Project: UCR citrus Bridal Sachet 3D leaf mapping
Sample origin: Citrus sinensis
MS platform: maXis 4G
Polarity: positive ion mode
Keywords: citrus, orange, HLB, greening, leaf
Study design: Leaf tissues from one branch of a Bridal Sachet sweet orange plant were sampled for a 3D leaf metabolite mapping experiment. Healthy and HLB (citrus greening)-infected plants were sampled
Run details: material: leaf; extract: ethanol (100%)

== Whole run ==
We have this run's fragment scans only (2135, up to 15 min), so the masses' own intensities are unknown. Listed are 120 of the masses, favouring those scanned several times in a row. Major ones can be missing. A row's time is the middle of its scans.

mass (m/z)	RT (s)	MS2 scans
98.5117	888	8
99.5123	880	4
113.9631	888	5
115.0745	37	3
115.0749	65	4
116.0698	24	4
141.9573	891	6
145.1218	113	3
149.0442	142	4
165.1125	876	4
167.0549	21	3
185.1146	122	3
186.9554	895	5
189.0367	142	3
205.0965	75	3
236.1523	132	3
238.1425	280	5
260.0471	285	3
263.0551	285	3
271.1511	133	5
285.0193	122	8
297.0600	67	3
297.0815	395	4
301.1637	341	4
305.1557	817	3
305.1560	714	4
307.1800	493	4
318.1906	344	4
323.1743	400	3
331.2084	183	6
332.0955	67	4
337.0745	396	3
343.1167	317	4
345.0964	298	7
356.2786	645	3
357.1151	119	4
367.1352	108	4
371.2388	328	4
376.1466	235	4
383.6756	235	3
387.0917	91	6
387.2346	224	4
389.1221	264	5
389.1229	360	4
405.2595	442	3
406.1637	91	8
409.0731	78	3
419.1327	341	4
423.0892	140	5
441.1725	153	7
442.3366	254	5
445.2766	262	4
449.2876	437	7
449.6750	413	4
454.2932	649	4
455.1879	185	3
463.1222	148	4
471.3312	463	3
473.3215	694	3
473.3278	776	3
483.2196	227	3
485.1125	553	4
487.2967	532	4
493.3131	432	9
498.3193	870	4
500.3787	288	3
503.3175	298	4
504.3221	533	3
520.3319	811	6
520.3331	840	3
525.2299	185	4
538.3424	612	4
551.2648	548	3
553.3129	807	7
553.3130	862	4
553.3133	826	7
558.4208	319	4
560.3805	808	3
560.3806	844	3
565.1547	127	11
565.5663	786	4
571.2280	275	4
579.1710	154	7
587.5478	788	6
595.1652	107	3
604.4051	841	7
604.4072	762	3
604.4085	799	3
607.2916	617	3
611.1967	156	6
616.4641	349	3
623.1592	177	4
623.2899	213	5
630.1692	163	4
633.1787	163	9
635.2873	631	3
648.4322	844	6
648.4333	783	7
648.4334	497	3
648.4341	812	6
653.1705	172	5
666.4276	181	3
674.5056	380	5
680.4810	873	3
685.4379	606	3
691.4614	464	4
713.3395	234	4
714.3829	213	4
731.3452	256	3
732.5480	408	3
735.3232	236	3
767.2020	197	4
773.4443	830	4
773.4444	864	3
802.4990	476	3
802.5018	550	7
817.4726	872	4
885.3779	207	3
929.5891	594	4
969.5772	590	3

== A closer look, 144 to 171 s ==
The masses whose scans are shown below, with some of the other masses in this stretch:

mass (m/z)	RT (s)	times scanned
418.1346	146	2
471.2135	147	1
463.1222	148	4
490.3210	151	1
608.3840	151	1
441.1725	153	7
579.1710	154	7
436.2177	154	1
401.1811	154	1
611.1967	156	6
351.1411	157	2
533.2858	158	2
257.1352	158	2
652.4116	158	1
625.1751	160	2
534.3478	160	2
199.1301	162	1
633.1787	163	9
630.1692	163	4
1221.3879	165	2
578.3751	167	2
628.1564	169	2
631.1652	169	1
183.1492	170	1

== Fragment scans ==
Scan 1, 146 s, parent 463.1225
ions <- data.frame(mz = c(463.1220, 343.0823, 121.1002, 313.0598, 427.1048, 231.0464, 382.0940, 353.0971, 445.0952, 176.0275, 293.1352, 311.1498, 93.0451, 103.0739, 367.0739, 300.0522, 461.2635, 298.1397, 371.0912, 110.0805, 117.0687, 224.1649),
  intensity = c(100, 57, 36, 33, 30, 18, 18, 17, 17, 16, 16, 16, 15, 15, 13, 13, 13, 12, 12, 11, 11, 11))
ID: Ion formula C22H23O11+; adduct and structure open. This scan alone may not settle the call.

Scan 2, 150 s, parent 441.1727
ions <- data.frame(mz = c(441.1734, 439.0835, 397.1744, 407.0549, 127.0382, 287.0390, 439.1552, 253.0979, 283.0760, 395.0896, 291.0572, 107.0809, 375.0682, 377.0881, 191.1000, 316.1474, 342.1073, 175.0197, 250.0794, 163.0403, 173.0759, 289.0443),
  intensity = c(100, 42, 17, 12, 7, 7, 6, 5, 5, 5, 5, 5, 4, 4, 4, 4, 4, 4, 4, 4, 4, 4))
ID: Best ion formula, uncertain: C19H30NaO10+. This scan alone may not settle the call.

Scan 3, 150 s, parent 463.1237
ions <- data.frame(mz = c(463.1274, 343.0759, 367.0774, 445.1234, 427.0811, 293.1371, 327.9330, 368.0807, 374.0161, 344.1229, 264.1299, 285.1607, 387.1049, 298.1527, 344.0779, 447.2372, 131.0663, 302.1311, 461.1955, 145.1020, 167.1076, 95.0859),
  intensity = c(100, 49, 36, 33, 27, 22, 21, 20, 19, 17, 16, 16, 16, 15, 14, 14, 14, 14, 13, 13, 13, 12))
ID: Small ions: 95.0859 C7H11+. Formula: undetermined. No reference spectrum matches.

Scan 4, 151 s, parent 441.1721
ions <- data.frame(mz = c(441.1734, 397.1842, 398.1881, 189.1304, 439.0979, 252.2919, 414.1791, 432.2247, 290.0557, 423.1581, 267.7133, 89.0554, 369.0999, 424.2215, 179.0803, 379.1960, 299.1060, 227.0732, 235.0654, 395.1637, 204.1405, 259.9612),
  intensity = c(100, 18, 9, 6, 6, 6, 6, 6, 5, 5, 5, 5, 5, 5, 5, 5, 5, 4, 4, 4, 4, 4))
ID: Best ion formula, uncertain: C19H30NaO10+. This scan alone may not settle the call.

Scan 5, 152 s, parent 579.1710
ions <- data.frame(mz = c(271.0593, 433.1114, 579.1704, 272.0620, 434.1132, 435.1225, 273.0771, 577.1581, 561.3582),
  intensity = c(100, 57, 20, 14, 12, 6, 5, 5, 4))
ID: [M+H]+ of C27H30O14; a weak lead is Isorhoifolin, CC1OC(OCC2OC(Oc3cc(O)c4c(=O)cc(-c5ccc(O)cc5)oc4c3)C(O)C(O)C2O)C(O)C(O)C1O or something close to it. (p = 0.67).
Peaks:
271.0593 C15H11O5+
273.0771 C15H13O5+
433.1114 C21H21O10+
579.1704 precursor

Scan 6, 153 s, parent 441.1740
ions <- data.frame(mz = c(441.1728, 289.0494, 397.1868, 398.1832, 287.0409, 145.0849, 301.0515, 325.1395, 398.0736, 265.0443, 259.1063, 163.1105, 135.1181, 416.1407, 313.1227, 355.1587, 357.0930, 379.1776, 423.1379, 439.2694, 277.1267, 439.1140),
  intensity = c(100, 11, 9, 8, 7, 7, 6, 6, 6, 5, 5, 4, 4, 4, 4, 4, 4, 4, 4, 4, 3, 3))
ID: Best ion formula, uncertain: C19H30NaO10+. This scan alone may not settle the call. (p = 0.81).
Peaks:
145.0849 C7H13O3+
163.1105 C11H15O+
287.0409 C11H11O9+
289.0494 C9H14NaO9+
313.1227 C13H22NaO7+
355.1587 C14H27O10+ (loss of C5H3Na)
441.1728 precursor

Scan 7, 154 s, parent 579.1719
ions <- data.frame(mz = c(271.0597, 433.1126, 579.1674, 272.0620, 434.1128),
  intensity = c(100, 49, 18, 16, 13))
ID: [M+H]+ of C27H30O14; a weak lead is Isorhoifolin, CC1OC(OCC2OC(Oc3cc(O)c4c(=O)cc(-c5ccc(O)cc5)oc4c3)C(O)C(O)C2O)C(O)C(O)C1O or something close to it. (p = 0.68).
Peaks:
271.0597 C15H11O5+
433.1126 C21H21O10+
579.1674 precursor

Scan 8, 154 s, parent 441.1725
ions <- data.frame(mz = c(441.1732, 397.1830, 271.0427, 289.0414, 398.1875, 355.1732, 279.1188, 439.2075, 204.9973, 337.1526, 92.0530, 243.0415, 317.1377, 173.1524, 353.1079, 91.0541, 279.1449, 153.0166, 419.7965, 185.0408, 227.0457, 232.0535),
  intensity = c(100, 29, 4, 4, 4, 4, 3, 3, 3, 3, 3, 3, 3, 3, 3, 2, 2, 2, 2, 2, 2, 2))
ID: Best ion formula, uncertain: C19H30NaO10+. (p = 0.67).
Peaks:
91.0541 C7H7+
173.1524 C10H21O2+
185.0408 C6H10NaO5+
204.9973 C6H5O8+
279.1188 C13H20NaO5+
279.1449 C12H23O7+
397.1830 C18H30NaO8+ (loss of CO2)
441.1732 precursor

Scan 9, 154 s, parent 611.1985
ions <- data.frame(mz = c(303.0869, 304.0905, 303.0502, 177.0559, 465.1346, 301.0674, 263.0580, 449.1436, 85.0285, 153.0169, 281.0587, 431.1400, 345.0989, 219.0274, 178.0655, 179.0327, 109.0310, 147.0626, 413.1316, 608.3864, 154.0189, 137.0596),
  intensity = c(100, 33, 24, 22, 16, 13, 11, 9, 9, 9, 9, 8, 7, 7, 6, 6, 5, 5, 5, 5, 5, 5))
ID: [M+H]+ of C28H34O15; a weak lead is Hesperidin, COc1ccc(C2CC(=O)c3c(O)cc(OC4OC(COC5OC(C)C(O)C(O)C5O)C(O)C(O)C4O)cc3O2)cc1O or something close to it. (p = 0.64).
Peaks:
85.0285 C4H5O2+
137.0596 C8H9O2+
153.0169 C7H5O4+
179.0327 C9H7O4+
219.0274 C11H7O5+
263.0580 C6H15O11+
301.0674 C16H13O6+
303.0502 C15H11O7+
303.0869 C16H15O6+
431.1400 C15H27O14+
449.1436 C22H25O10+
465.1346 C22H25O11+

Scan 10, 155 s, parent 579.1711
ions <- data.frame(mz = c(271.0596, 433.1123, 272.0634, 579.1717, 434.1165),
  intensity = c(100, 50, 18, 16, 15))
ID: [M+H]+ of C27H30O14; a weak lead is Isorhoifolin, CC1OC(OCC2OC(Oc3cc(O)c4c(=O)cc(-c5ccc(O)cc5)oc4c3)C(O)C(O)C2O)C(O)C(O)C1O or something close to it. (p = 0.68).
Peaks:
271.0596 C15H11O5+
433.1123 C21H21O10+
579.1717 precursor

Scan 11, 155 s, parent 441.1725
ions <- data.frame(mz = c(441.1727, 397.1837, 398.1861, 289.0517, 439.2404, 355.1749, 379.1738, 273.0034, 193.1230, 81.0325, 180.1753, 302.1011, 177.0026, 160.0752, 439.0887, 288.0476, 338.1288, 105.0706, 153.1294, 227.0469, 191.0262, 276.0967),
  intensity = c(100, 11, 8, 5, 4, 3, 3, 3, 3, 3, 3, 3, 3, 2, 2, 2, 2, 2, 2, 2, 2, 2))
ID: Best ion formula, uncertain: C19H30NaO10+. This scan alone may not settle the call. (p = 0.82).
Peaks:
81.0325 C5H5O+
105.0706 C8H9+
177.0026 C5H5O7+
193.1230 C12H17O2+
355.1749 C18H27O7+ (loss of CH3NaO3)
379.1738 C18H28NaO7+ (loss of CH2O3)
397.1837 C18H30NaO8+ (loss of CO2)
441.1727 precursor

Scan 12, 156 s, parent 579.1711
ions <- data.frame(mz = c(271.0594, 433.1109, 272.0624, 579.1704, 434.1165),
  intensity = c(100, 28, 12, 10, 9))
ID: [M+H]+ of C27H30O14; a weak lead is Isorhoifolin, CC1OC(OCC2OC(Oc3cc(O)c4c(=O)cc(-c5ccc(O)cc5)oc4c3)C(O)C(O)C2O)C(O)C(O)C1O or something close to it. (p = 0.68).
Peaks:
271.0594 C15H11O5+
433.1109 C21H21O10+
579.1704 precursor

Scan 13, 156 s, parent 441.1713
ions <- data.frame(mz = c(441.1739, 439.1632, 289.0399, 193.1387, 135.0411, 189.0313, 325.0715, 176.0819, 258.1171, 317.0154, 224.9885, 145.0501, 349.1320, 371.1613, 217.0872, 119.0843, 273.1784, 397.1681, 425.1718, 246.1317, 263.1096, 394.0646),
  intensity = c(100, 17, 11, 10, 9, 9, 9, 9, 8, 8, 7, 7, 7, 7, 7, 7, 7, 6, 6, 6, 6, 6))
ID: Best ion formula, uncertain: C19H30NaO10+. This scan alone may not settle the call.

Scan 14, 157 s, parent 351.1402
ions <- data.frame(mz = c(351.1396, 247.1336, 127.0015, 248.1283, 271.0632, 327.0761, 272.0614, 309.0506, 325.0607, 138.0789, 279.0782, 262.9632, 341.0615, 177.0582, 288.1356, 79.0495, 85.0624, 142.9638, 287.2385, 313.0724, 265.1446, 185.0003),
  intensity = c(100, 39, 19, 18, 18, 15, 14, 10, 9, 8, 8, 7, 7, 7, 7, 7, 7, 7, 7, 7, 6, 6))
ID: Best ion formula, uncertain: C16H24NaO7+. This scan alone may not settle the call.

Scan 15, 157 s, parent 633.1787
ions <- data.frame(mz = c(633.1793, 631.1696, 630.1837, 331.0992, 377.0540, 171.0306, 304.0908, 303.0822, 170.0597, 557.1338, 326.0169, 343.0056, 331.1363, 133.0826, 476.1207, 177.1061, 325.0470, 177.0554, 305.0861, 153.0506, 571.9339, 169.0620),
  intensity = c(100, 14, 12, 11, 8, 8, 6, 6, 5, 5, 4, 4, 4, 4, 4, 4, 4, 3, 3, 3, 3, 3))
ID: Ion formula C28H34NaO15+; adduct and structure open. This scan alone may not settle the call. (p = 0.98).
Peaks:
153.0506 C6H10NaO3+
169.0620 C10H10NaO+
177.0554 C10H9O3+
633.1793 precursor

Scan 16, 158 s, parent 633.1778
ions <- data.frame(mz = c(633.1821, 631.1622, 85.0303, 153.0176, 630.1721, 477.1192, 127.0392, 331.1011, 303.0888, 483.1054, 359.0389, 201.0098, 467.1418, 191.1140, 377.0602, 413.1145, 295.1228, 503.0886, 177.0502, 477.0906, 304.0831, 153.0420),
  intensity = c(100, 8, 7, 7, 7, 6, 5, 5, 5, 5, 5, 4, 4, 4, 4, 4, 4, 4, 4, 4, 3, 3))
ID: Best ion formula, uncertain: C28H34NaO15+. (p = 0.87).
Candidates for C28H34O15 [M+Na]+, with the chance of each:
Hesperidin, COc1ccc(C2CC(=O)c3c(O)cc(OC4OC(COC5OC(C)C(O)C(O)C5O)C(O)C(O)C4O)cc3O2)cc1O, p=0.10
COc1ccc(C2CC(=O)c3c(O)cc(OC4OC(CO)C(OC5OC(C)C(O)C(O)C5O)C(O)C4O)cc3O2)cc1O, p=0.05
COc1ccc(C2CC(=O)c3c(O)cc(OC4OCC(O)(COC5OC(C)C(O)C(O)C5O)C(O)C4O)cc3O2)cc1O, p=0.04
Neohesperidin, COc1ccc(C2CC(=O)c3c(O)cc(OC4OC(CO)C(O)C(O)C4OC4OC(C)C(O)C(O)C4O)cc3O2)cc1O, p=0.03
other, p=0.78
Peaks:
127.0392 C6H7O3+
153.0176 C7H5O4+
177.0502 C8H10NaO3+
303.0888 C9H19O11+
377.0602 C19H14NaO7+
633.1821 precursor

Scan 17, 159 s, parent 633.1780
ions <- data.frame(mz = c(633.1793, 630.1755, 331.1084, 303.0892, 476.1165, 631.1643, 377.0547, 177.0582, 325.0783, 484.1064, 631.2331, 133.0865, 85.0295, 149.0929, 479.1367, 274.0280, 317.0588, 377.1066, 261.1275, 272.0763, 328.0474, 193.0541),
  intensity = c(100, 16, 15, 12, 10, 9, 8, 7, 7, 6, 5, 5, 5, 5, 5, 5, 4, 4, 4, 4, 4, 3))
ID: Best ion formula, uncertain: C28H34NaO15+. (p = 0.59).
Peaks:
85.0295 C4H5O2+
133.0865 C6H13O3+
149.0929 C8H14NaO+
303.0892 C9H19O11+
325.0783 C11H17O11+
633.1793 precursor

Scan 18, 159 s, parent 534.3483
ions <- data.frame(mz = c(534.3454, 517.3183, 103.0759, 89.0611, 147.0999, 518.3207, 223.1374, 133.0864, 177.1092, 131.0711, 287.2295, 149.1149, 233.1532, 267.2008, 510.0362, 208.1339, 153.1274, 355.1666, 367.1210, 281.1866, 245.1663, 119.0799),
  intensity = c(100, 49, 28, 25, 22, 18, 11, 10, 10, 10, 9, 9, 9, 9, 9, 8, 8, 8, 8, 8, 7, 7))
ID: Best ion formula, uncertain: C23H52NO12+.

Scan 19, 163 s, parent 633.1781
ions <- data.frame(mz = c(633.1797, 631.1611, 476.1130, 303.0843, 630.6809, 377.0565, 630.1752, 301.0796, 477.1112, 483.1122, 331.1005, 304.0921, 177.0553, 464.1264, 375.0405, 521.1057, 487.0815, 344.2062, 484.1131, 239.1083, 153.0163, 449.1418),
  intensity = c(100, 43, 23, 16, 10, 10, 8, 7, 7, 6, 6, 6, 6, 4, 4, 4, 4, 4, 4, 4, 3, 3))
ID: Best ion formula, uncertain: C28H34NaO15+. (p = 0.62).
Candidates for C28H34O15 [M+Na]+, with the chance of each:
COc1ccc(C2CC(=O)c3c(O)cc(OC4OC(CO)C(OC5OC(C)C(O)C(O)C5O)C(O)C4O)cc3O2)cc1O, p=0.05
COc1ccc(C2CC(=O)c3c(O)cc(OC4OCC(O)(COC5OC(C)C(O)C(O)C5O)C(O)C4O)cc3O2)cc1O, p=0.04
Clematin, COc1cc(C2CC(=O)c3c(O)cc(OC4OC(COC5OC(C)C(O)C(O)C5O)C(O)C(O)C4O)cc3O2)ccc1O, p=0.04
Hesperidin, COc1ccc(C2CC(=O)c3c(O)cc(OC4OC(COC5OC(C)C(O)C(O)C5O)C(O)C(O)C4O)cc3O2)cc1O, p=0.04
other, p=0.83
Peaks:
177.0553 C10H9O3+
301.0796 C18H14NaO3+
375.0405 C10H15O15+
377.0565 C10H17O15+
487.0815 C21H20NaO12+
633.1797 precursor

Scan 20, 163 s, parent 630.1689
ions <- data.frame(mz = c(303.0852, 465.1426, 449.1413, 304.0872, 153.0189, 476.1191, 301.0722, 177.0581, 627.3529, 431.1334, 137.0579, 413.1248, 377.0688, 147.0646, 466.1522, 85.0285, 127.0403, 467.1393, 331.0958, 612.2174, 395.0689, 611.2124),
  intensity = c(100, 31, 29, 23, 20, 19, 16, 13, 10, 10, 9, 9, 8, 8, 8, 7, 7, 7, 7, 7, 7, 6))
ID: Small ions: 85.0285 C4H5O2+. Candidate ion formulas, none certain: C26H32NO17+ 0.26. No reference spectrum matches.

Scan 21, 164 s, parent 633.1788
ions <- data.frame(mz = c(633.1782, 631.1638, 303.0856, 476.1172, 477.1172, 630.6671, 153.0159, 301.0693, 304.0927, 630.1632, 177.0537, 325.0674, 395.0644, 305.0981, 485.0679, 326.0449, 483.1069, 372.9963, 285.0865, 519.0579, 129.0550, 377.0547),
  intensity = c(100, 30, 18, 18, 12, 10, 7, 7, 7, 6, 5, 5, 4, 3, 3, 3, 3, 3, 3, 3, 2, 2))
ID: Best ion formula, uncertain: C28H34NaO15+. (p = 0.81).
Candidates for C28H34O15 [M+Na]+, with the chance of each:
Hesperidin, COc1ccc(C2CC(=O)c3c(O)cc(OC4OC(COC5OC(C)C(O)C(O)C5O)C(O)C(O)C4O)cc3O2)cc1O, p=0.10
COc1ccc(C2CC(=O)c3c(O)cc(OC4OCC(O)(COC5OC(C)C(O)C(O)C5O)C(O)C4O)cc3O2)cc1O, p=0.08
COc1c(O)cc(C2CC(=O)c3ccc(OC4OC(COC5OC(C)C(O)C(O)C5O)C(O)C(O)C4O)cc3O2)cc1O, p=0.06
COc1ccc(C2CC(=O)c3c(O)cc(OC4OC(CO)C(OC5OC(C)C(O)C(O)C5O)C(O)C4O)cc3O2)cc1O, p=0.05
COc1cc(O)cc(C2CC(=O)c3c(O)cc(OC4OC(CO)C(O)C(O)C4OC4OC(C)C(O)C(O)C4O)cc3O2)c1, p=0.05
other, p=0.66
Peaks:
129.0550 C6H9O3+
153.0159 C5H6NaO4+
177.0537 C10H9O3+
285.0865 C18H14NaO2+
372.9963 C11H10NaO13+
485.0679 C21H18NaO12+
633.1782 precursor

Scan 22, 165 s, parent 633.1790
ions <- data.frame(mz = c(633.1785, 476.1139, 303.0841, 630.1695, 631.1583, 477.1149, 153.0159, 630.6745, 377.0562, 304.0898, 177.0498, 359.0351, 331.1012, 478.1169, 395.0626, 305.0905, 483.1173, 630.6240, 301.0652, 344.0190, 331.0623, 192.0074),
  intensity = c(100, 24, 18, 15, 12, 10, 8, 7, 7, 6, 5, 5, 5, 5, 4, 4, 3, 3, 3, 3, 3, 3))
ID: [M+Na]+ of C28H34O15; probably Hesperidin, COc1ccc(C2CC(=O)c3c(O)cc(OC4OC(COC5OC(C)C(O)C(O)C5O)C(O)C(O)C4O)cc3O2)cc1O or a near isomer. This scan alone may not settle the call. (p = 0.87).
Candidates for C28H34O15 [M+Na]+, with the chance of each:
Hesperidin, COc1ccc(C2CC(=O)c3c(O)cc(OC4OC(COC5OC(C)C(O)C(O)C5O)C(O)C(O)C4O)cc3O2)cc1O, p=0.40
Clematin, COc1cc(C2CC(=O)c3c(O)cc(OC4OC(COC5OC(C)C(O)C(O)C5O)C(O)C(O)C4O)cc3O2)ccc1O, p=0.14
COc1cc(C2CC(=O)c3c(O)cc(OC4OC(CO)C(O)C(O)C4OC4OC(C)C(O)C(O)C4O)cc3O2)ccc1O, p=0.09
Neohesperidin, COc1ccc(C2CC(=O)c3c(O)cc(OC4OC(CO)C(O)C(O)C4OC4OC(C)C(O)C(O)C4O)cc3O2)cc1O, p=0.07
COc1ccc(C2CC(=O)c3c(O)cc(OC4OC(CO)C(OC5OC(C)C(O)C(O)C5O)C(O)C4O)cc3O2)cc1O, p=0.03
other, p=0.27
Peaks:
153.0159 C5H6NaO4+
377.0562 C10H17O15+
395.0626 C17H15O11+
633.1785 precursor

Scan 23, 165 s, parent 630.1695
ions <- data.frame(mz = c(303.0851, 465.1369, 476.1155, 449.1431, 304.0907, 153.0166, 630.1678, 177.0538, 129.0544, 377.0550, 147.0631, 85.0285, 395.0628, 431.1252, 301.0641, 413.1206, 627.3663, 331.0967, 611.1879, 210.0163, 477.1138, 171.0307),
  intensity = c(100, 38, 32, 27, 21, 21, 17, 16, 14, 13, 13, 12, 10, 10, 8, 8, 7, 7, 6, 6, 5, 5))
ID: Small ions: 85.0285 C4H5O2+. Candidate ion formulas, none certain: C26H32NO17+ 0.19. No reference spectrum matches.

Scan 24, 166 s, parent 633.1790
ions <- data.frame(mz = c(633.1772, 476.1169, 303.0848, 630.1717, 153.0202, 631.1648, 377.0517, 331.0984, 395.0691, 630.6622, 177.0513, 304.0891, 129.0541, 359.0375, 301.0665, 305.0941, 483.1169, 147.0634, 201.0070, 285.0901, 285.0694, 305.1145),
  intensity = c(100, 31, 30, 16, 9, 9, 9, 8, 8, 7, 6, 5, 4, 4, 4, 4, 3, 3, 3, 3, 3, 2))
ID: [M+Na]+ of C28H34O15; probably COc1cc(C2CC(=O)c3c(O)cc(OC4OC(CO)C(O)C(O)C4OC4OC(C)C(O)C(O)C4O)cc3O2)ccc1O or a near isomer. (p = 0.79).
Peaks:
129.0541 C6H9O3+
147.0634 C6H11O4+
177.0513 C8H10NaO3+
395.0691 C19H16NaO8+
633.1772 precursor

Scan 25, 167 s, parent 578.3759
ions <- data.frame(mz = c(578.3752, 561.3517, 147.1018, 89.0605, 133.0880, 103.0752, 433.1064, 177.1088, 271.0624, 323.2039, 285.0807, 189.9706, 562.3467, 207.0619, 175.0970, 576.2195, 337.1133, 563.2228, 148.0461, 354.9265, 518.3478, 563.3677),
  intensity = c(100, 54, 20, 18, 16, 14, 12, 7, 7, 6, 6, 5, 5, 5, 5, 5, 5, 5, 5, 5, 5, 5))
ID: Best ion formula, uncertain: C25H56NO13+.

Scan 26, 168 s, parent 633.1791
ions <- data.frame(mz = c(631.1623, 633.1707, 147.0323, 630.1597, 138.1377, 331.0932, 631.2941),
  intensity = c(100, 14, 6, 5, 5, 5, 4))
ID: Best ion formula, uncertain: C28H34NaO15+.

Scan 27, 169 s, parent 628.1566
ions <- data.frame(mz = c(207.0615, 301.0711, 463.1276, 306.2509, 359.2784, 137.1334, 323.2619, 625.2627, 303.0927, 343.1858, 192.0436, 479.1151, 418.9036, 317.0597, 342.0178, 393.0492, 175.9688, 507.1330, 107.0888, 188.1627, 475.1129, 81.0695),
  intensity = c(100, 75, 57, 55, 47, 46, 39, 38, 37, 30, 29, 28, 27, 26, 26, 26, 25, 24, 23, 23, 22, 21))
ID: Small ions: 137.1334 C10H17+. Formula: undetermined. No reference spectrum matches.

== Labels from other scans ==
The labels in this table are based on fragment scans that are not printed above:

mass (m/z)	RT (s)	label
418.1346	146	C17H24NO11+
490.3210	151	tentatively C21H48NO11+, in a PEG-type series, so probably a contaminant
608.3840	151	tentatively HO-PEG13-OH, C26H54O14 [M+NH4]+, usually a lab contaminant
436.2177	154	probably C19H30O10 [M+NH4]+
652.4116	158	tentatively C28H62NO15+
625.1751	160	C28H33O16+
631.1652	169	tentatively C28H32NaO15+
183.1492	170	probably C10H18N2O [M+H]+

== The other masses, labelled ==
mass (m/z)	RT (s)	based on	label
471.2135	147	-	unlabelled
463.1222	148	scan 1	probably C22H23O11+
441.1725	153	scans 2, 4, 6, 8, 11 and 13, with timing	probably [M+Na]+ of the molecule that gives 436.2177 (C19H30O10)
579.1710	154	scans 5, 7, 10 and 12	tentatively Isorhoifolin or an isomer, C27H30O14 [M+H]+
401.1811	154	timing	probably [M+H-H2O]+ of the molecule that gives 436.2177 (C19H30O10)
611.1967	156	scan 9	tentatively Hesperidin or an isomer, C28H34O15 [M+H]+
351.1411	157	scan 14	tentatively C16H24NaO7+
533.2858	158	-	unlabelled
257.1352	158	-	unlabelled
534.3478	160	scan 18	tentatively C23H52NO12+, in a PEG-type series, so probably a contaminant
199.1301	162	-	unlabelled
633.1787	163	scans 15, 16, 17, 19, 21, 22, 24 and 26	likely Hesperidin or an isomer, C28H34O15 [M+Na]+
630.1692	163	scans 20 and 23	unlabelled
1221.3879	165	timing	probably [2M+H]+ of the molecule that gives 633.1787 (likely Hesperidin or an isomer)
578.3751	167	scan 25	tentatively C25H56NO13+, in a PEG-type series, so probably a contaminant
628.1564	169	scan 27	unlabelled

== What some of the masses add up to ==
- At 154 s, 3 masses probably come from one molecule, C19H30O10: 436.2177 [M+NH4]+, 441.1725 [M+Na]+ and 401.1811 [M+H-H2O]+.
- At 163 s, 2 masses probably come from one molecule, likely Hesperidin or an isomer (C28H34O15): 633.1787 [M+Na]+ and 1221.3879 [2M+H]+.